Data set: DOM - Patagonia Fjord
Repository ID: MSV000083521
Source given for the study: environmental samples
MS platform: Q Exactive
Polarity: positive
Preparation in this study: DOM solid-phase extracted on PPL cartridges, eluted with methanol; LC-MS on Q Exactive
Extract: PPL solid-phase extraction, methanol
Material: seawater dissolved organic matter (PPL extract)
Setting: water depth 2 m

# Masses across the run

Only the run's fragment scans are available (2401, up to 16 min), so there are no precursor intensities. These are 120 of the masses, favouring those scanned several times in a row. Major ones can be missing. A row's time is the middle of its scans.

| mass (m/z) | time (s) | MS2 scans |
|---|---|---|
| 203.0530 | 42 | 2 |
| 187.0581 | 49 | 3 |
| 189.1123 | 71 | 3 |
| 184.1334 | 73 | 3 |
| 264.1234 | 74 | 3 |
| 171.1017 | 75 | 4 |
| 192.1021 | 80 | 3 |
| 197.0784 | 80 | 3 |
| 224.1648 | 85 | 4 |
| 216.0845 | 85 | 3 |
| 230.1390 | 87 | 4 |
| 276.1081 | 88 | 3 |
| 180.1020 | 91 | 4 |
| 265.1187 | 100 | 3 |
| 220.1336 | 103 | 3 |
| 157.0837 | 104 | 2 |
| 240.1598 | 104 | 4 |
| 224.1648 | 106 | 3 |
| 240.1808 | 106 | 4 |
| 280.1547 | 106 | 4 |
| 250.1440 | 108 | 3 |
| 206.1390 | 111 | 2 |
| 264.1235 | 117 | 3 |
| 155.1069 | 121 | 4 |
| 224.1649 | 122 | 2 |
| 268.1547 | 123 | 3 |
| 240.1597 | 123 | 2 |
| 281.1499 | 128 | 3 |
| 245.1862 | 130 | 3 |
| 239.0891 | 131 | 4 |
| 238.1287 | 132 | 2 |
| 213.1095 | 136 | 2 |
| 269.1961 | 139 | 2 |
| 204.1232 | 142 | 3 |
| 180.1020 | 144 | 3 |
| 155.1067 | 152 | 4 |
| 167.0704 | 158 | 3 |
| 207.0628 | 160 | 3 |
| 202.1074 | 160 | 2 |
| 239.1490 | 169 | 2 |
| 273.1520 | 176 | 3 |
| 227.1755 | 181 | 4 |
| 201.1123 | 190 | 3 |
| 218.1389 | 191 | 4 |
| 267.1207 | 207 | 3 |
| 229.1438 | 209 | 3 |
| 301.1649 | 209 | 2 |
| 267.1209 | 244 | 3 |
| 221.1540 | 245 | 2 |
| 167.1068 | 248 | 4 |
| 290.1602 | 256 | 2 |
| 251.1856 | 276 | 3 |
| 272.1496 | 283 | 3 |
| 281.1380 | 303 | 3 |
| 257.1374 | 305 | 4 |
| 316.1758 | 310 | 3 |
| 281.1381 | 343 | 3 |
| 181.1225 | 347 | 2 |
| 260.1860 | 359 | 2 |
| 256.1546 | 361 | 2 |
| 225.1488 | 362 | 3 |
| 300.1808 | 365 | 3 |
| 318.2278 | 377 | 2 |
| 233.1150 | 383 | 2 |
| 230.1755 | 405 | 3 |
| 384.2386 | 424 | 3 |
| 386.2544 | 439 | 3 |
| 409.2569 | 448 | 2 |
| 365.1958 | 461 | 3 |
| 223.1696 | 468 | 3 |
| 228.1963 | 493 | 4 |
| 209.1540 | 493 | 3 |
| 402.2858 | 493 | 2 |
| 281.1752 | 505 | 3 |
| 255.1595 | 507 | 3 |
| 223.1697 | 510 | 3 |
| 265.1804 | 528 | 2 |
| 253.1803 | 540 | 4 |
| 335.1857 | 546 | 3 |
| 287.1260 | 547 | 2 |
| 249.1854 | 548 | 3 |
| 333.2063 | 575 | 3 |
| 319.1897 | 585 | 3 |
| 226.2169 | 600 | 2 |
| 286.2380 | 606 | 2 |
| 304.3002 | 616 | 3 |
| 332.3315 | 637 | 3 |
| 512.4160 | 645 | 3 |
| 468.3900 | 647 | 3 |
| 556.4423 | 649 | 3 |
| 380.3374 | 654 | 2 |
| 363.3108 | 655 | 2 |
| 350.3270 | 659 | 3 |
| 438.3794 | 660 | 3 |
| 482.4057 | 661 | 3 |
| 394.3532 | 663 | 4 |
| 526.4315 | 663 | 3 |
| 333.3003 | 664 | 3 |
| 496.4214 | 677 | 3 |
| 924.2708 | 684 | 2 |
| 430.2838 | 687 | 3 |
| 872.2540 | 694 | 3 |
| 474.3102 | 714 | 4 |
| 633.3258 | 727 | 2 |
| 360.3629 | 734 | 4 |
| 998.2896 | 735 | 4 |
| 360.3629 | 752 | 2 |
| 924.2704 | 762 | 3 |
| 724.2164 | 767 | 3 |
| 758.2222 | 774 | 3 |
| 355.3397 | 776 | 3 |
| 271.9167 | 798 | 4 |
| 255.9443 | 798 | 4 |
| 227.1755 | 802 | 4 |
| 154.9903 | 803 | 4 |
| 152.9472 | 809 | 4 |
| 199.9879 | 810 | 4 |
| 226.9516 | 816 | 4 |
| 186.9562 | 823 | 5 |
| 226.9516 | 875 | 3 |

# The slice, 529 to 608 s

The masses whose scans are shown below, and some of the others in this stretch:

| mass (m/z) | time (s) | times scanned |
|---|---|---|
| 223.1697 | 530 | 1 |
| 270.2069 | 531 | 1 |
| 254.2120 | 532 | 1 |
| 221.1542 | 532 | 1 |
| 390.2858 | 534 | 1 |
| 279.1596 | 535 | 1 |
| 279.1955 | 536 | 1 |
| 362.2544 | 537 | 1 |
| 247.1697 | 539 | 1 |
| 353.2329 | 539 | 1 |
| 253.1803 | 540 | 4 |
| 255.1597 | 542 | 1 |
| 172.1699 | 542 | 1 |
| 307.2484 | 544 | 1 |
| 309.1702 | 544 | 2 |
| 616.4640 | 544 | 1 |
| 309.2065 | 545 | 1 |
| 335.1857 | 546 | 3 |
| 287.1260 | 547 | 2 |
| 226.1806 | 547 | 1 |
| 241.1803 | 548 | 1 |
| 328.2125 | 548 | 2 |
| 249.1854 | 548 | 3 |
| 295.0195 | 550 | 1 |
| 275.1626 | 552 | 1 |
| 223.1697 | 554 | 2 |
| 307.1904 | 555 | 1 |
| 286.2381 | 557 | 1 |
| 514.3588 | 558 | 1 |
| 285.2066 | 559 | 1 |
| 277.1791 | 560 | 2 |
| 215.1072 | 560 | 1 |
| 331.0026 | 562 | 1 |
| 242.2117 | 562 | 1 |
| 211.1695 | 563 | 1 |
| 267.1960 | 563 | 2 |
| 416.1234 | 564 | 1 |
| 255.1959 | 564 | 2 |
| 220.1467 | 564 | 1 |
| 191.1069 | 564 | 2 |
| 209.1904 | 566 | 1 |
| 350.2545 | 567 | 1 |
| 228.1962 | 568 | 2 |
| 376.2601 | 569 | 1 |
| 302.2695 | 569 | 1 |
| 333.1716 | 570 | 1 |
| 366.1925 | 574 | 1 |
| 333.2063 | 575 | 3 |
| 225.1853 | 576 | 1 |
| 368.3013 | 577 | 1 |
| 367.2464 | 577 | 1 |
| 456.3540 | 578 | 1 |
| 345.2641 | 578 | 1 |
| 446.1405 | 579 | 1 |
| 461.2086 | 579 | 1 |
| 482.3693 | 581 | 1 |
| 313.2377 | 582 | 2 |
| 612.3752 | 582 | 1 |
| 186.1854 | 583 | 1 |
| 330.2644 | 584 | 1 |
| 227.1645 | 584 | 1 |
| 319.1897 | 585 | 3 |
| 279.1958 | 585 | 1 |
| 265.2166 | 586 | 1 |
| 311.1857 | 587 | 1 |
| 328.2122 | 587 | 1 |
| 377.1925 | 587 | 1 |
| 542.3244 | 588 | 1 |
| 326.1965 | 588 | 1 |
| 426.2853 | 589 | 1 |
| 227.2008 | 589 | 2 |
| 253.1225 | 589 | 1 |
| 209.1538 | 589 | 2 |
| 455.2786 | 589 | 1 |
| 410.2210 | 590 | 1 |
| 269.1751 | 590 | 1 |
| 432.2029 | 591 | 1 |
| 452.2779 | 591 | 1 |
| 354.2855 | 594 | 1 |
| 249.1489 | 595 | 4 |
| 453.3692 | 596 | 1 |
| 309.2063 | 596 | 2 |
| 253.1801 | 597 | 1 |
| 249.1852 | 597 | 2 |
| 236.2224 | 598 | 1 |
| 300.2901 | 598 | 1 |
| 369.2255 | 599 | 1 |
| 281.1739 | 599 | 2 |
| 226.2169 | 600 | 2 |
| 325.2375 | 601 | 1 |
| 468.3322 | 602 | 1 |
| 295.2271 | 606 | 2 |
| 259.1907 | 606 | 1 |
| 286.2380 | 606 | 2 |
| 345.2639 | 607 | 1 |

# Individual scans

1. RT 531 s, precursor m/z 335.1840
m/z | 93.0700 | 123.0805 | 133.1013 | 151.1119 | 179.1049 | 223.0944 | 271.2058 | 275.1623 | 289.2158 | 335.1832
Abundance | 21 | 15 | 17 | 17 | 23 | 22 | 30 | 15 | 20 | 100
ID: Best ion formula, uncertain: C17H28NaO5+. (p = 0.55).
Peak formulas, by exact mass: 93.0700 = C7H9+; 151.1119 = C10H15O+; 179.1049 = C9H16NaO2+; 223.0944 = C10H16NaO4+; 275.1623 = C15H24NaO3+ (loss of C2H4O2); 335.1832 = C17H28NaO5+ (precursor)

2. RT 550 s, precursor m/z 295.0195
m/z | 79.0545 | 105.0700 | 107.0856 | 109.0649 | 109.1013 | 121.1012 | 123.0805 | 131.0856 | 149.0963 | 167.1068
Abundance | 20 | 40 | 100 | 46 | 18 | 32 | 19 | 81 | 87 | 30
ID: Small ions: 109.0649 C7H9O+, 79.0545 C6H7+.

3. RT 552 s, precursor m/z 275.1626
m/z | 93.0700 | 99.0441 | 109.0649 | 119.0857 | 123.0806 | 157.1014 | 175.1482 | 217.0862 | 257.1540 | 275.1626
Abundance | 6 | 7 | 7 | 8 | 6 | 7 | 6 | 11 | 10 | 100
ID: Best ion formula, uncertain: C15H24NaO3+. Another ion of the same compound would help confirm this. (p = 0.82).
Peak formulas, by exact mass: 93.0700 = C7H9+; 99.0441 = C5H7O2+; 109.0649 = C7H9O+; 119.0857 = C9H11+; 157.1014 = C12H13+; 175.1482 = C13H19+; 275.1626 = C15H24NaO3+ (precursor)

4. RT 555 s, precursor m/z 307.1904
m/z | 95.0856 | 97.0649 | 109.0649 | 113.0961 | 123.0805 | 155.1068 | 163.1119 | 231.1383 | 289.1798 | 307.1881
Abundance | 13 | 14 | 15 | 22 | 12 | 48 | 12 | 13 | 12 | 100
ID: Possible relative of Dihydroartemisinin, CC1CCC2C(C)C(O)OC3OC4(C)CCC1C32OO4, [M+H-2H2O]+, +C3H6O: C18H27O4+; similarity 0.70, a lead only. Formula candidates: C18H27O4+ 0.89. Under C18H27O4+: fragment formulas: 289.1798 C18H25O3+, 231.1383 C15H19O2+, 163.1119 C11H15O+, 155.1068 C9H15O2+, 113.0961 C7H13O+, 109.0649 C7H9O+, 97.0649 C6H9O+, 95.0856 C7H11+. Precursor loses H2O to 289.1798.

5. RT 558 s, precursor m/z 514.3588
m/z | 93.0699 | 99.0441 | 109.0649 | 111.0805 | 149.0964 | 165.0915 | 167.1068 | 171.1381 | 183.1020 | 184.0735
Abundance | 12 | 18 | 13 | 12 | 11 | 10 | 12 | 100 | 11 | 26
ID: Formula candidates: C24H52NO10+ 0.49. Small ions: 171.1381 C10H19O2+, 167.1068 C10H15O2+, 165.0915 C10H13O2+, 111.0805 C7H11O+, 109.0649 C7H9O+, 99.0441 C5H7O2+, 93.0699 C7H9+.

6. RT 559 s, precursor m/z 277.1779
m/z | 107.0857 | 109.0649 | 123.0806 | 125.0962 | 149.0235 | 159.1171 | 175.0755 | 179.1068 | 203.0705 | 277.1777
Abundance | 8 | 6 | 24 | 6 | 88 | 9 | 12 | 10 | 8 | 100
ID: Best ion formula, uncertain: C15H26NaO3+.

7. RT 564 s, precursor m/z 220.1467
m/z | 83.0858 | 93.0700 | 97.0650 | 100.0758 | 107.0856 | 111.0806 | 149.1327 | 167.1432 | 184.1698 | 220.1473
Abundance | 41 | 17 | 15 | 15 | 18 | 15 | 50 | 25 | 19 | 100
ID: Best ion formula, uncertain: C11H23ClNO+. (p = 0.78).
Peak formulas, by exact mass: 83.0858 = C6H11+; 93.0700 = C7H9+; 97.0650 = C6H9O+; 100.0758 = C5H10NO+; 107.0856 = C8H11+; 111.0806 = C7H11O+; 184.1698 = C11H22NO+ (loss of HCl); 220.1473 = C11H23ClNO+ (precursor)

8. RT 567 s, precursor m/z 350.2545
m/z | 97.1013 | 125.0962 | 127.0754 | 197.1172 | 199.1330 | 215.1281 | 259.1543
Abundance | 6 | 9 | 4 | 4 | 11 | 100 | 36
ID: Composition C17H36NO6+; not identified further.

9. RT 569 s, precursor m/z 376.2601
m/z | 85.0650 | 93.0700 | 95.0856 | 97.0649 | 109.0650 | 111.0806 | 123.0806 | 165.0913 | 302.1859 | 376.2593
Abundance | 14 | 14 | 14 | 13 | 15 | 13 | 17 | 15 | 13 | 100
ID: C21H34N3O3+; most likely C21H33N3O3 as [M+H]+. No structure assigned. This scan alone may not settle the call. (p = 0.84).
Peak formulas, by exact mass: 85.0650 = C5H9O+; 93.0700 = C7H9+; 95.0856 = C7H11+; 97.0649 = C6H9O+; 109.0650 = C7H9O+; 111.0806 = C7H11O+; 165.0913 = C10H13O2+; 302.1859 = C17H24N3O2+ (loss of C4H10O); 376.2593 = C21H34N3O3+ (precursor)
Candidates for C21H33N3O3 [M+H]+, with the chance of each: CC(C)(C)C(=O)Nc1cc(NC(=O)C(C)(C)C)cc(NC(=O)C(C)(C)C)c1: 22%; none of these: 78%

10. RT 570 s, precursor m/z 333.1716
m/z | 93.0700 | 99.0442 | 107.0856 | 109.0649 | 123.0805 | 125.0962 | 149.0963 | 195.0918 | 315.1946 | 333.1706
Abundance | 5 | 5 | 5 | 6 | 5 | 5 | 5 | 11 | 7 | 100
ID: Small ions: 125.0962 C8H13O+, 109.0649 C7H9O+, 107.0856 C8H11+, 99.0442 C5H7O2+, 93.0700 C7H9+.

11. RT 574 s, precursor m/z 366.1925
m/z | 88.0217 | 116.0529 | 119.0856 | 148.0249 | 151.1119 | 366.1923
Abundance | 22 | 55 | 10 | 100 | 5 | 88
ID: Small ions: 151.1119 C10H15O+, 119.0856 C9H11+.

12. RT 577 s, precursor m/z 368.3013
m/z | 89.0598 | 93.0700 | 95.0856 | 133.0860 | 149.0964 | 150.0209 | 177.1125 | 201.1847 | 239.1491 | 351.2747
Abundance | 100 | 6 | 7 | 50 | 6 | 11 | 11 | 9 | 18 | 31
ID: [M+NH4]+ of C18H38O6; a weak lead is 3,6,9,12,15-Pentaoxatricosan-1-ol, CCCCCCCCOCCOCCOCCOCCOCCO or something close to it. (p = 0.50). Class: Organooxygen compounds.
Peak formulas, by exact mass: 89.0598 = C4H9O2+; 93.0700 = C7H9+; 95.0856 = C7H11+; 177.1125 = C8H17O4+; 201.1847 = C12H25O2+; 239.1491 = C10H23O6+; 351.2747 = C18H39O6+ (loss of NH3)
Candidates for C18H38O6 [M+NH4]+, with the chance of each: 3,6,9,12,15-Pentaoxatricosan-1-ol, CCCCCCCCOCCOCCOCCOCCOCCO: 37%; CCC(C)CCCCOCCOCCOCCOCCOCCO: 3%; none of these: 60%

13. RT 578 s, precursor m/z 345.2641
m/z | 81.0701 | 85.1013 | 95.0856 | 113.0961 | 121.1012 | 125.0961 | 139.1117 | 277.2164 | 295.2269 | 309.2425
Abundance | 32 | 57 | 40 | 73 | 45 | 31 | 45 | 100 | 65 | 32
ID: A weak lead: FA 18:1;O3 methyl ester, C19H36O5, [M+H]+. (p = 0.54).
Peak formulas, by exact mass: 81.0701 = C6H9+; 85.1013 = C6H13+; 95.0856 = C7H11+; 113.0961 = C7H13O+; 125.0961 = C8H13O+; 139.1117 = C9H15O+; 277.2164 = C18H29O2+; 295.2269 = C18H31O3+; 309.2425 = C19H33O3+ (loss of 2 H2O)

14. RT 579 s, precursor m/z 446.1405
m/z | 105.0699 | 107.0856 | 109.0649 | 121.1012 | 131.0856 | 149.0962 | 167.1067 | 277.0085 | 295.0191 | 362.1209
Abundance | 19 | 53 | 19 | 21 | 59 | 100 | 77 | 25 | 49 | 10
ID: Small ions: 167.1067 C10H15O2+, 131.0856 C10H11+, 109.0649 C7H9O+, 107.0856 C8H11+, 105.0699 C8H9+.

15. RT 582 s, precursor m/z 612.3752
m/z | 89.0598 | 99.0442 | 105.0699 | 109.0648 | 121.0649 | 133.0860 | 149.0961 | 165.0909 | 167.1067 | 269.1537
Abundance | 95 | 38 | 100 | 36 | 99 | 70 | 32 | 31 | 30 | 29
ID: Best ion formula, uncertain: C32H54NO10+. This spectrum alone may not be enough to confirm it. (p = 0.72).
Peak formulas, by exact mass: 89.0598 = C4H9O2+; 99.0442 = C5H7O2+; 105.0699 = C8H9+; 109.0648 = C7H9O+; 121.0649 = C8H9O+; 165.0909 = C10H13O2+; 167.1067 = C10H15O2+; 269.1537 = C18H21O2+

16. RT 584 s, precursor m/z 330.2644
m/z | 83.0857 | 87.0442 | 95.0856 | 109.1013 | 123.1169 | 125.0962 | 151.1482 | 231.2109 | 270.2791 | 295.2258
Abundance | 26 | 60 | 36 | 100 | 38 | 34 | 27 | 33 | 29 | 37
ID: Composition C18H36NO4+; not identified further. (p = 1.00).
Peak formulas, by exact mass: 83.0857 = C6H11+; 87.0442 = C4H7O2+; 95.0856 = C7H11+; 109.1013 = C8H13+; 123.1169 = C9H15+; 125.0962 = C8H13O+; 151.1482 = C11H19+; 231.2109 = C17H27+

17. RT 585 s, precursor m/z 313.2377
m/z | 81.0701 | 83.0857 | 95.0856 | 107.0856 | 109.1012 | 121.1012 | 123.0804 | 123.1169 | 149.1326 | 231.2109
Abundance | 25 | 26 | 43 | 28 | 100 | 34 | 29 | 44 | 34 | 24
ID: Composition C18H33O4+; not identified further. (p = 1.00).
Peak formulas, by exact mass: 81.0701 = C6H9+; 83.0857 = C6H11+; 95.0856 = C7H11+; 107.0856 = C8H11+; 109.1012 = C8H13+; 123.1169 = C9H15+; 149.1326 = C11H17+; 231.2109 = C17H27+

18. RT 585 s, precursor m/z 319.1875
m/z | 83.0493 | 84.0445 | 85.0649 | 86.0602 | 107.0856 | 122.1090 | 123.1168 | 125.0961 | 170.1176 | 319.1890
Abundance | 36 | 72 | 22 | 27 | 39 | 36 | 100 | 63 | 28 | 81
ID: Best ion formula, uncertain: C17H28NaO4+. Another ion of the same compound would help confirm this. (p = 0.82).
Peak formulas, by exact mass: 83.0493 = C5H7O+; 85.0649 = C5H9O+; 107.0856 = C8H11+; 123.1168 = C9H15+; 125.0961 = C8H13O+; 319.1890 = C17H28NaO4+ (precursor)

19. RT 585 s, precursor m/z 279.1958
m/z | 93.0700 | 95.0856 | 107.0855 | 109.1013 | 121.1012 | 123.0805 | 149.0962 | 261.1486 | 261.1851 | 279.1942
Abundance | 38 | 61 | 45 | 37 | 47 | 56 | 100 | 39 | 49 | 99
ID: Composition C17H27O3+; not identified further. (p = 0.99).
Peak formulas, by exact mass: 93.0700 = C7H9+; 95.0856 = C7H11+; 107.0855 = C8H11+; 109.1013 = C8H13+; 261.1851 = C17H25O2+ (loss of H2O); 279.1942 = C17H27O3+ (precursor)

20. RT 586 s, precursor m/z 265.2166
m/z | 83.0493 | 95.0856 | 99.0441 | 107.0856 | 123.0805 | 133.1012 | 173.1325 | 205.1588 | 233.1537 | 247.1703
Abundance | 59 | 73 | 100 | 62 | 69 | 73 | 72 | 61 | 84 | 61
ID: Composition C17H29O2+; not identified further. (p = 0.99).
Peak formulas, by exact mass: 83.0493 = C5H7O+; 95.0856 = C7H11+; 99.0441 = C5H7O2+; 107.0856 = C8H11+; 205.1588 = C14H21O+ (loss of C3H8O)

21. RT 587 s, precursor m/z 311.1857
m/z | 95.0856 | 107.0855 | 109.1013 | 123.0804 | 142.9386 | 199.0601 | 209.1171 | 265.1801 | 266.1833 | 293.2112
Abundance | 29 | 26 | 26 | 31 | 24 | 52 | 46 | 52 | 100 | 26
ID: C17H27O5+; most likely C17H26O5 as [M+H]+. No structure assigned. This scan alone may not settle the call. (p = 0.84).
Peak formulas, by exact mass: 95.0856 = C7H11+; 107.0855 = C8H11+; 109.1013 = C8H13+; 199.0601 = C9H11O5+; 209.1171 = C12H17O3+; 265.1801 = C16H25O3+ (loss of CH2O2)

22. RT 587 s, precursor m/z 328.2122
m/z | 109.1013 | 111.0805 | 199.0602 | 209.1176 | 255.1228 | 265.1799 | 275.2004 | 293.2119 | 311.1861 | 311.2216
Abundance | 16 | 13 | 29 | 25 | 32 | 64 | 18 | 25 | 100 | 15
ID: C17H30NO5+; most likely C17H26O5 as [M+NH4]+. No structure assigned. (p = 0.96).
Peak formulas, by exact mass: 109.1013 = C8H13+; 111.0805 = C7H11O+; 199.0602 = C9H11O5+; 209.1176 = C12H17O3+; 255.1228 = C13H19O5+ (loss of C4H11N); 265.1799 = C16H25O3+ (loss of CH5NO2); 311.1861 = C17H27O5+ (loss of NH3)

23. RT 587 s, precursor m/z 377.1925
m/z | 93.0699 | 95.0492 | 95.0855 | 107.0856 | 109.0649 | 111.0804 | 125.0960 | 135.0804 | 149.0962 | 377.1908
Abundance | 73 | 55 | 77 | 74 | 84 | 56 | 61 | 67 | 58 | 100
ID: Best ion formula, uncertain: C19H30NaO6+. Another ion of the same compound would help confirm this. (p = 0.74).
Peak formulas, by exact mass: 93.0699 = C7H9+; 95.0492 = C6H7O+; 95.0855 = C7H11+; 107.0856 = C8H11+; 109.0649 = C7H9O+; 111.0804 = C7H11O+; 125.0960 = C8H13O+; 377.1908 = C19H30NaO6+ (precursor)

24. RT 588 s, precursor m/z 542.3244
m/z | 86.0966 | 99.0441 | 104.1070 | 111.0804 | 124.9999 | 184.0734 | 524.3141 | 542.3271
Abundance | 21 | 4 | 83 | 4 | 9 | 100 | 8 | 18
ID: lysophosphatidylcholine; LPC 20:5; C28H48NO7P; [M+H]+. Double-bond position and branching are not determined.
Peak formulas, by exact mass: 86.0966 = C5H12N+; 99.0441 = C5H7O2+; 104.1070 = C5H14NO+; 111.0804 = C7H11O+; 124.9999 = C2H6O4P+; 184.0734 = C5H15NO4P+; 524.3141 = C28H47NO6P+ (loss of H2O); 542.3271 = C28H49NO7P+ (precursor)

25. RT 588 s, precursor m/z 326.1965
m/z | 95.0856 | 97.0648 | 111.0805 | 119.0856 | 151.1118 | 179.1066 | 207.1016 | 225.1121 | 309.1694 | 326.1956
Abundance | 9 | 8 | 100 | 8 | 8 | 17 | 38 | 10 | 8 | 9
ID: C17H28NO5+; most likely C17H24O5 as [M+NH4]+. No structure assigned. (p = 0.80).
Peak formulas, by exact mass: 95.0856 = C7H11+; 97.0648 = C6H9O+; 111.0805 = C7H11O+; 119.0856 = C9H11+; 151.1118 = C10H15O+; 179.1066 = C11H15O2+; 207.1016 = C12H15O3+; 225.1121 = C12H17O4+; 309.1694 = C17H25O5+ (loss of NH3); 326.1956 = C17H28NO5+ (precursor)

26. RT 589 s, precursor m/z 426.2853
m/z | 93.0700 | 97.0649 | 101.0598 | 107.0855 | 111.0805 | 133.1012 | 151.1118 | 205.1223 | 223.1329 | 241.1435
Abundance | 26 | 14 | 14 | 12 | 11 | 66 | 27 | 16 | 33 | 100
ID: Composition C23H40NO6+; not identified further. (p = 0.97).
Peak formulas, by exact mass: 93.0700 = C7H9+; 97.0649 = C6H9O+; 101.0598 = C5H9O2+; 107.0855 = C8H11+; 111.0805 = C7H11O+; 151.1118 = C10H15O+; 205.1223 = C13H17O2+; 223.1329 = C13H19O3+; 241.1435 = C13H21O4+

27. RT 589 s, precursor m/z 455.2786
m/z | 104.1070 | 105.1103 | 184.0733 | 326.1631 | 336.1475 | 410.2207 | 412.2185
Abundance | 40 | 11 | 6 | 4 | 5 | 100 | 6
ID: Precursor loses C2H7N to 410.2207. Small ions: 104.1070 C5H14NO+. Possible markers: 104.1070 (choline).

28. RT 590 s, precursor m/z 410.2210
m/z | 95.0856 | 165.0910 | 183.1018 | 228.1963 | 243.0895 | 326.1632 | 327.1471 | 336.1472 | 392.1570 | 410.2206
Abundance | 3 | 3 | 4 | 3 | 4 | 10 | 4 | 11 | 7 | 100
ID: Small ions: 95.0856 C7H11+.

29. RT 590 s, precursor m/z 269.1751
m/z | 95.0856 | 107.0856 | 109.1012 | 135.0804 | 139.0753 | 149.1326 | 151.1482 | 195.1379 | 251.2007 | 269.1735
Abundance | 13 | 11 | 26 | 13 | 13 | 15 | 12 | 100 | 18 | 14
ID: C15H25O4+; most likely C15H24O4 as [M+H]+. No structure assigned. (p = 0.90).
Peak formulas, by exact mass: 95.0856 = C7H11+; 107.0856 = C8H11+; 109.1012 = C8H13+; 139.0753 = C8H11O2+; 149.1326 = C11H17+; 151.1482 = C11H19+; 195.1379 = C12H19O2+ (loss of C3H6O2); 269.1735 = C15H25O4+ (precursor)

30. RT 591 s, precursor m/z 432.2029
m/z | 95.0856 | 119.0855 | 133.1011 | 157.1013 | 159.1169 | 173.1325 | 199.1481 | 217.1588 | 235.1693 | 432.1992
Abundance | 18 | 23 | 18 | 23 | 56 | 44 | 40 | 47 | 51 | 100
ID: Formula candidates: C23H30NO7+ 0.55. Under C23H30NO7+: assigned ions: 235.1693 C15H23O2+, 217.1588 C15H21O+, 199.1481 C15H19+, 173.1325 C13H17+, 159.1169 C12H15+, 157.1013 C12H13+, 119.0855 C9H11+, 95.0856 C7H11+.

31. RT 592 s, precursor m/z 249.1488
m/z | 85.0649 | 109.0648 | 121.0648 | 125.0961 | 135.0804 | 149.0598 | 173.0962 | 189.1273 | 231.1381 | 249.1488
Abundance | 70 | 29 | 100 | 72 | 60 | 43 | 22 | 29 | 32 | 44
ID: Composition C15H21O3+; not identified further. This scan alone may not settle the call. (p = 0.98).
Peak formulas, by exact mass: 85.0649 = C5H9O+; 109.0648 = C7H9O+; 121.0648 = C8H9O+; 125.0961 = C8H13O+; 149.0598 = C9H9O2+; 173.0962 = C12H13O+ (loss of C3H8O2); 189.1273 = C13H17O+ (loss of C2H4O2); 231.1381 = C15H19O2+ (loss of H2O); 249.1488 = C15H21O3+ (precursor)

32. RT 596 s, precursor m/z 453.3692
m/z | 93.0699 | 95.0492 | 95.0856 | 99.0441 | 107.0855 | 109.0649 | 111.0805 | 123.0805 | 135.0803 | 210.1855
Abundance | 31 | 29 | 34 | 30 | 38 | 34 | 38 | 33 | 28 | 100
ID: Formula candidates: C26H49N2O4+ 0.87. Under C26H49N2O4+: assigned ions: 210.1855 C13H24NO+, 111.0805 C7H11O+, 109.0649 C7H9O+, 107.0855 C8H11+, 99.0441 C5H7O2+, 95.0856 C7H11+, 95.0492 C6H7O+, 93.0699 C7H9+.

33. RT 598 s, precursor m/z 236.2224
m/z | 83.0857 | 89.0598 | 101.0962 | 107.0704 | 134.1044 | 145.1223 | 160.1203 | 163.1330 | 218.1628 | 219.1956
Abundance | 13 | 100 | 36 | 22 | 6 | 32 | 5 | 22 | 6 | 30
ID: C12H30NO3+; most likely C12H26O3 as [M+NH4]+. No structure assigned. (p = 1.00).
Peak formulas, by exact mass: 83.0857 = C6H11+; 101.0962 = C6H13O+; 107.0704 = C4H11O3+; 163.1330 = C8H19O3+ (loss of C4H11N); 219.1956 = C12H27O3+ (loss of NH3)
Candidates for C12H26O3 [M+NH4]+, with the chance of each: 1-[2-(2-butoxyethoxy)ethoxy]butane, CCCCOCCOCCOCCCC: 50%; none of these: 50%

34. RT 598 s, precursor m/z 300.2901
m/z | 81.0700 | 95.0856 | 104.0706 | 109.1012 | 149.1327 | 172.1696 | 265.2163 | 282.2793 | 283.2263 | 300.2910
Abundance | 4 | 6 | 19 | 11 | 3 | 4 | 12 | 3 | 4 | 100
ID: C18H38NO2+; most likely C18H37NO2 as [M+H]+. No structure assigned. (p = 0.72).
Peak formulas, by exact mass: 81.0700 = C6H9+; 95.0856 = C7H11+; 104.0706 = C4H10NO2+; 109.1012 = C8H13+; 149.1327 = C11H17+; 172.1696 = C10H22NO+; 282.2793 = C18H36NO+ (loss of H2O); 300.2910 = C18H38NO2+ (precursor)

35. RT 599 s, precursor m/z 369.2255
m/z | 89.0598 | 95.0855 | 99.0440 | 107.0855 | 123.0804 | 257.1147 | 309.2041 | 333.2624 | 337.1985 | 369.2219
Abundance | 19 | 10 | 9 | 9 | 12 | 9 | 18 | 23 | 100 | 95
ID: Precursor loses CH4O to 337.1985, C2H4O2 to 309.2041. Small ions: 107.0855 C8H11+, 99.0440 C5H7O2+, 95.0855 C7H11+, 89.0598 C4H9O2+. Possible markers: 89.0598 (polyethylene glycol unit).

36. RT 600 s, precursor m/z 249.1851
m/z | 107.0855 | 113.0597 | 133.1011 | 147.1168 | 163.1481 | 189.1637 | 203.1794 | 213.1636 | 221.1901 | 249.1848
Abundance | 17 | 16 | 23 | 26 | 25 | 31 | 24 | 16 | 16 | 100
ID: Composition C16H25O2+; not identified further. (p = 1.00).
Peak formulas, by exact mass: 107.0855 = C8H11+; 113.0597 = C6H9O2+; 147.1168 = C11H15+; 163.1481 = C12H19+ (loss of C4H6O2); 189.1637 = C14H21+ (loss of C2H4O2); 203.1794 = C15H23+ (loss of CH2O2); 213.1636 = C16H21+ (loss of 2 H2O); 221.1901 = C15H25O+ (loss of CO); 249.1848 = C16H25O2+ (precursor)

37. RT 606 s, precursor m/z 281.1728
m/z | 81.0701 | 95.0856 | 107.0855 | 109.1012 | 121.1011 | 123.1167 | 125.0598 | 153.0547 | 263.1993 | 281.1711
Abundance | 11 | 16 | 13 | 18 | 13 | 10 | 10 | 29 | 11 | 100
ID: Composition C14H26NaO4+; not identified further. (p = 0.98). Class: Fatty Acyls. Another ion of the same compound would help confirm this.
Peak formulas, by exact mass: 81.0701 = C6H9+; 95.0856 = C7H11+; 107.0855 = C8H11+; 109.1012 = C8H13+; 123.1167 = C9H15+; 125.0598 = C7H9O2+; 281.1711 = C14H26NaO4+ (precursor)

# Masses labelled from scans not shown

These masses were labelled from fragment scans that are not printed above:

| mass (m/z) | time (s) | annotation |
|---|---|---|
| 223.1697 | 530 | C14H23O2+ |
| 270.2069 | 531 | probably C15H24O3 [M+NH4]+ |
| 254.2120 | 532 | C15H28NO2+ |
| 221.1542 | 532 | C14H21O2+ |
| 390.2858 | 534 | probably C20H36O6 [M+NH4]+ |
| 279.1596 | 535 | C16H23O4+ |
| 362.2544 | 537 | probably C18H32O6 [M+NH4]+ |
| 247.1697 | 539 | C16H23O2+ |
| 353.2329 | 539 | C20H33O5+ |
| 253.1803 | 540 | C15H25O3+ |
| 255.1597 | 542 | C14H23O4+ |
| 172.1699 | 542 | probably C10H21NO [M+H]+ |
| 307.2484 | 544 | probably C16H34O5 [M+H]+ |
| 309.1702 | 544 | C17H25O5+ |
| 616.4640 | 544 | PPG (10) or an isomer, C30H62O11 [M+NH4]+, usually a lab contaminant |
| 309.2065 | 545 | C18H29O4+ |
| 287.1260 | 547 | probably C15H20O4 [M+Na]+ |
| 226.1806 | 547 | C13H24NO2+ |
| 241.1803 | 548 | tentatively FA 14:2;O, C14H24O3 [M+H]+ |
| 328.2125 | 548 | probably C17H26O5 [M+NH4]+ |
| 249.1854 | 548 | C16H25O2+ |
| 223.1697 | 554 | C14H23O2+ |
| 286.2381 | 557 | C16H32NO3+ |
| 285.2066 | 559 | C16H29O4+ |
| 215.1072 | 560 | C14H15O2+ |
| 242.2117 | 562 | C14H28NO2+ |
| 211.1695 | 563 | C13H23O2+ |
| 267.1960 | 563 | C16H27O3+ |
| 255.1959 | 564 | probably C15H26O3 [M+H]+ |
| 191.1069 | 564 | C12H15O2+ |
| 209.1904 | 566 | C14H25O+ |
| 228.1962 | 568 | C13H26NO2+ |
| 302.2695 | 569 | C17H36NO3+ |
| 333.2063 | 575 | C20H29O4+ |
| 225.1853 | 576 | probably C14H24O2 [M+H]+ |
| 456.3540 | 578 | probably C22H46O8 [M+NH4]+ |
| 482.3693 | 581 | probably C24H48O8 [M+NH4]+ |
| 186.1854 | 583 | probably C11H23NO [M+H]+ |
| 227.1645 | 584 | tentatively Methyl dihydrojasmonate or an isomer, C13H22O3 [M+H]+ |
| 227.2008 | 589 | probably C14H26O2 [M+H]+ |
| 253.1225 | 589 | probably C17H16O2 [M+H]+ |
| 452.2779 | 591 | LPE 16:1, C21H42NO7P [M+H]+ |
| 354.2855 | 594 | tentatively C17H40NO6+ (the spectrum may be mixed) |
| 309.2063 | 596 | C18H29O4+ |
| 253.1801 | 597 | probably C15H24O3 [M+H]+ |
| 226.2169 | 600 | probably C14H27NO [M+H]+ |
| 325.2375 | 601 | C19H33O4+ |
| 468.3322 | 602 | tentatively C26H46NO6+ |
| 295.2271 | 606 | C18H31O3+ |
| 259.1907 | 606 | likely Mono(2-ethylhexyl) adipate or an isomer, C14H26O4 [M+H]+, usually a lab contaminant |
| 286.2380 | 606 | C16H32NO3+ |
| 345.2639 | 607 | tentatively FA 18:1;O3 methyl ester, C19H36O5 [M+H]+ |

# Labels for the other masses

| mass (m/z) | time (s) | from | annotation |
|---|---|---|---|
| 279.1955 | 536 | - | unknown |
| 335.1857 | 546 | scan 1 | tentatively C17H28NaO5+ |
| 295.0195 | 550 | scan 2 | unknown |
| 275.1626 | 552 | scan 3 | tentatively C15H24NaO3+ |
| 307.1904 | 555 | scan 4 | unknown |
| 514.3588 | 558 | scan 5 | unknown |
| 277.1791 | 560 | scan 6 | tentatively C15H26NaO3+ |
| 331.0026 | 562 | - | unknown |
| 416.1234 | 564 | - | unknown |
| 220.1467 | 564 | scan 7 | tentatively C11H23ClNO+ |
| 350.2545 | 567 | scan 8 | probably C17H36NO6+ |
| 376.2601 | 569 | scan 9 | probably C21H33N3O3 [M+H]+ |
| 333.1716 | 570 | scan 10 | unknown |
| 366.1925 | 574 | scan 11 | unknown |
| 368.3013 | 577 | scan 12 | tentatively 3,6,9,12,15-Pentaoxatricosan-1-ol or an isomer, C18H38O6 [M+NH4]+, usually a lab contaminant |
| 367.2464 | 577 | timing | probably [M+Na]+ of the molecule that gives 345.2641 (tentatively FA 18:1;O3 methyl ester) |
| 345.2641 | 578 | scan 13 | tentatively FA 18:1;O3 methyl ester, C19H36O5 [M+H]+ |
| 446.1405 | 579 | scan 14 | unknown |
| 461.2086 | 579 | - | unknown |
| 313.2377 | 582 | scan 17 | C18H33O4+ |
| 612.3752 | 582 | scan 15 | tentatively C32H54NO10+ |
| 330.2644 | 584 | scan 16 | C18H36NO4+ |
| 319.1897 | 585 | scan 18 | tentatively C17H28NaO4+ |
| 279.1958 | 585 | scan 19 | C17H27O3+ |
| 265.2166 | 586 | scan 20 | C17H29O2+ |
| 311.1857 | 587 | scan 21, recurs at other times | probably C17H26O5 [M+H]+ (perhaps background, or a peak's tail) |
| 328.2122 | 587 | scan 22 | probably C17H26O5 [M+NH4]+ |
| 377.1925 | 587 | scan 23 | tentatively C19H30NaO6+ |
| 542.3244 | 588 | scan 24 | LPC 20:5, C28H48NO7P [M+H]+ |
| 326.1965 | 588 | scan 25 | probably C17H24O5 [M+NH4]+ |
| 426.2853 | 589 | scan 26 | C23H40NO6+ |
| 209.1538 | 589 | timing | probably [M+H-H2O]+ of the molecule that gives 227.1645 (tentatively Methyl dihydrojasmonate or an isomer) |
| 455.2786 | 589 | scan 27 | unknown |
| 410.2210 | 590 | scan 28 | unknown |
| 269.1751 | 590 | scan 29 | probably C15H24O4 [M+H]+ |
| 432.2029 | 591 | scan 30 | unknown |
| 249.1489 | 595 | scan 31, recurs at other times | probably C15H21O3+ (perhaps background, or a peak's tail) |
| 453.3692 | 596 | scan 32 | unknown |
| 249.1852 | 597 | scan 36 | C16H25O2+ |
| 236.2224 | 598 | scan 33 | probably C12H26O3 [M+NH4]+ |
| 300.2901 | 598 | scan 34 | probably C18H37NO2 [M+H]+ |
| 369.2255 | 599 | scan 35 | unknown |
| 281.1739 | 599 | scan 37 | probably C14H26NaO4+ |

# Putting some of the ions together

- At 578 s, 2 masses probably come from one molecule, tentatively FA 18:1;O3 methyl ester (C19H36O5): 345.2641 [M+H]+ and 367.2464 [M+Na]+.
- At 584 s, 2 masses probably come from one molecule, tentatively Methyl dihydrojasmonate or an isomer (C13H22O3): 227.1645 [M+H]+ and 209.1538 [M+H-H2O]+.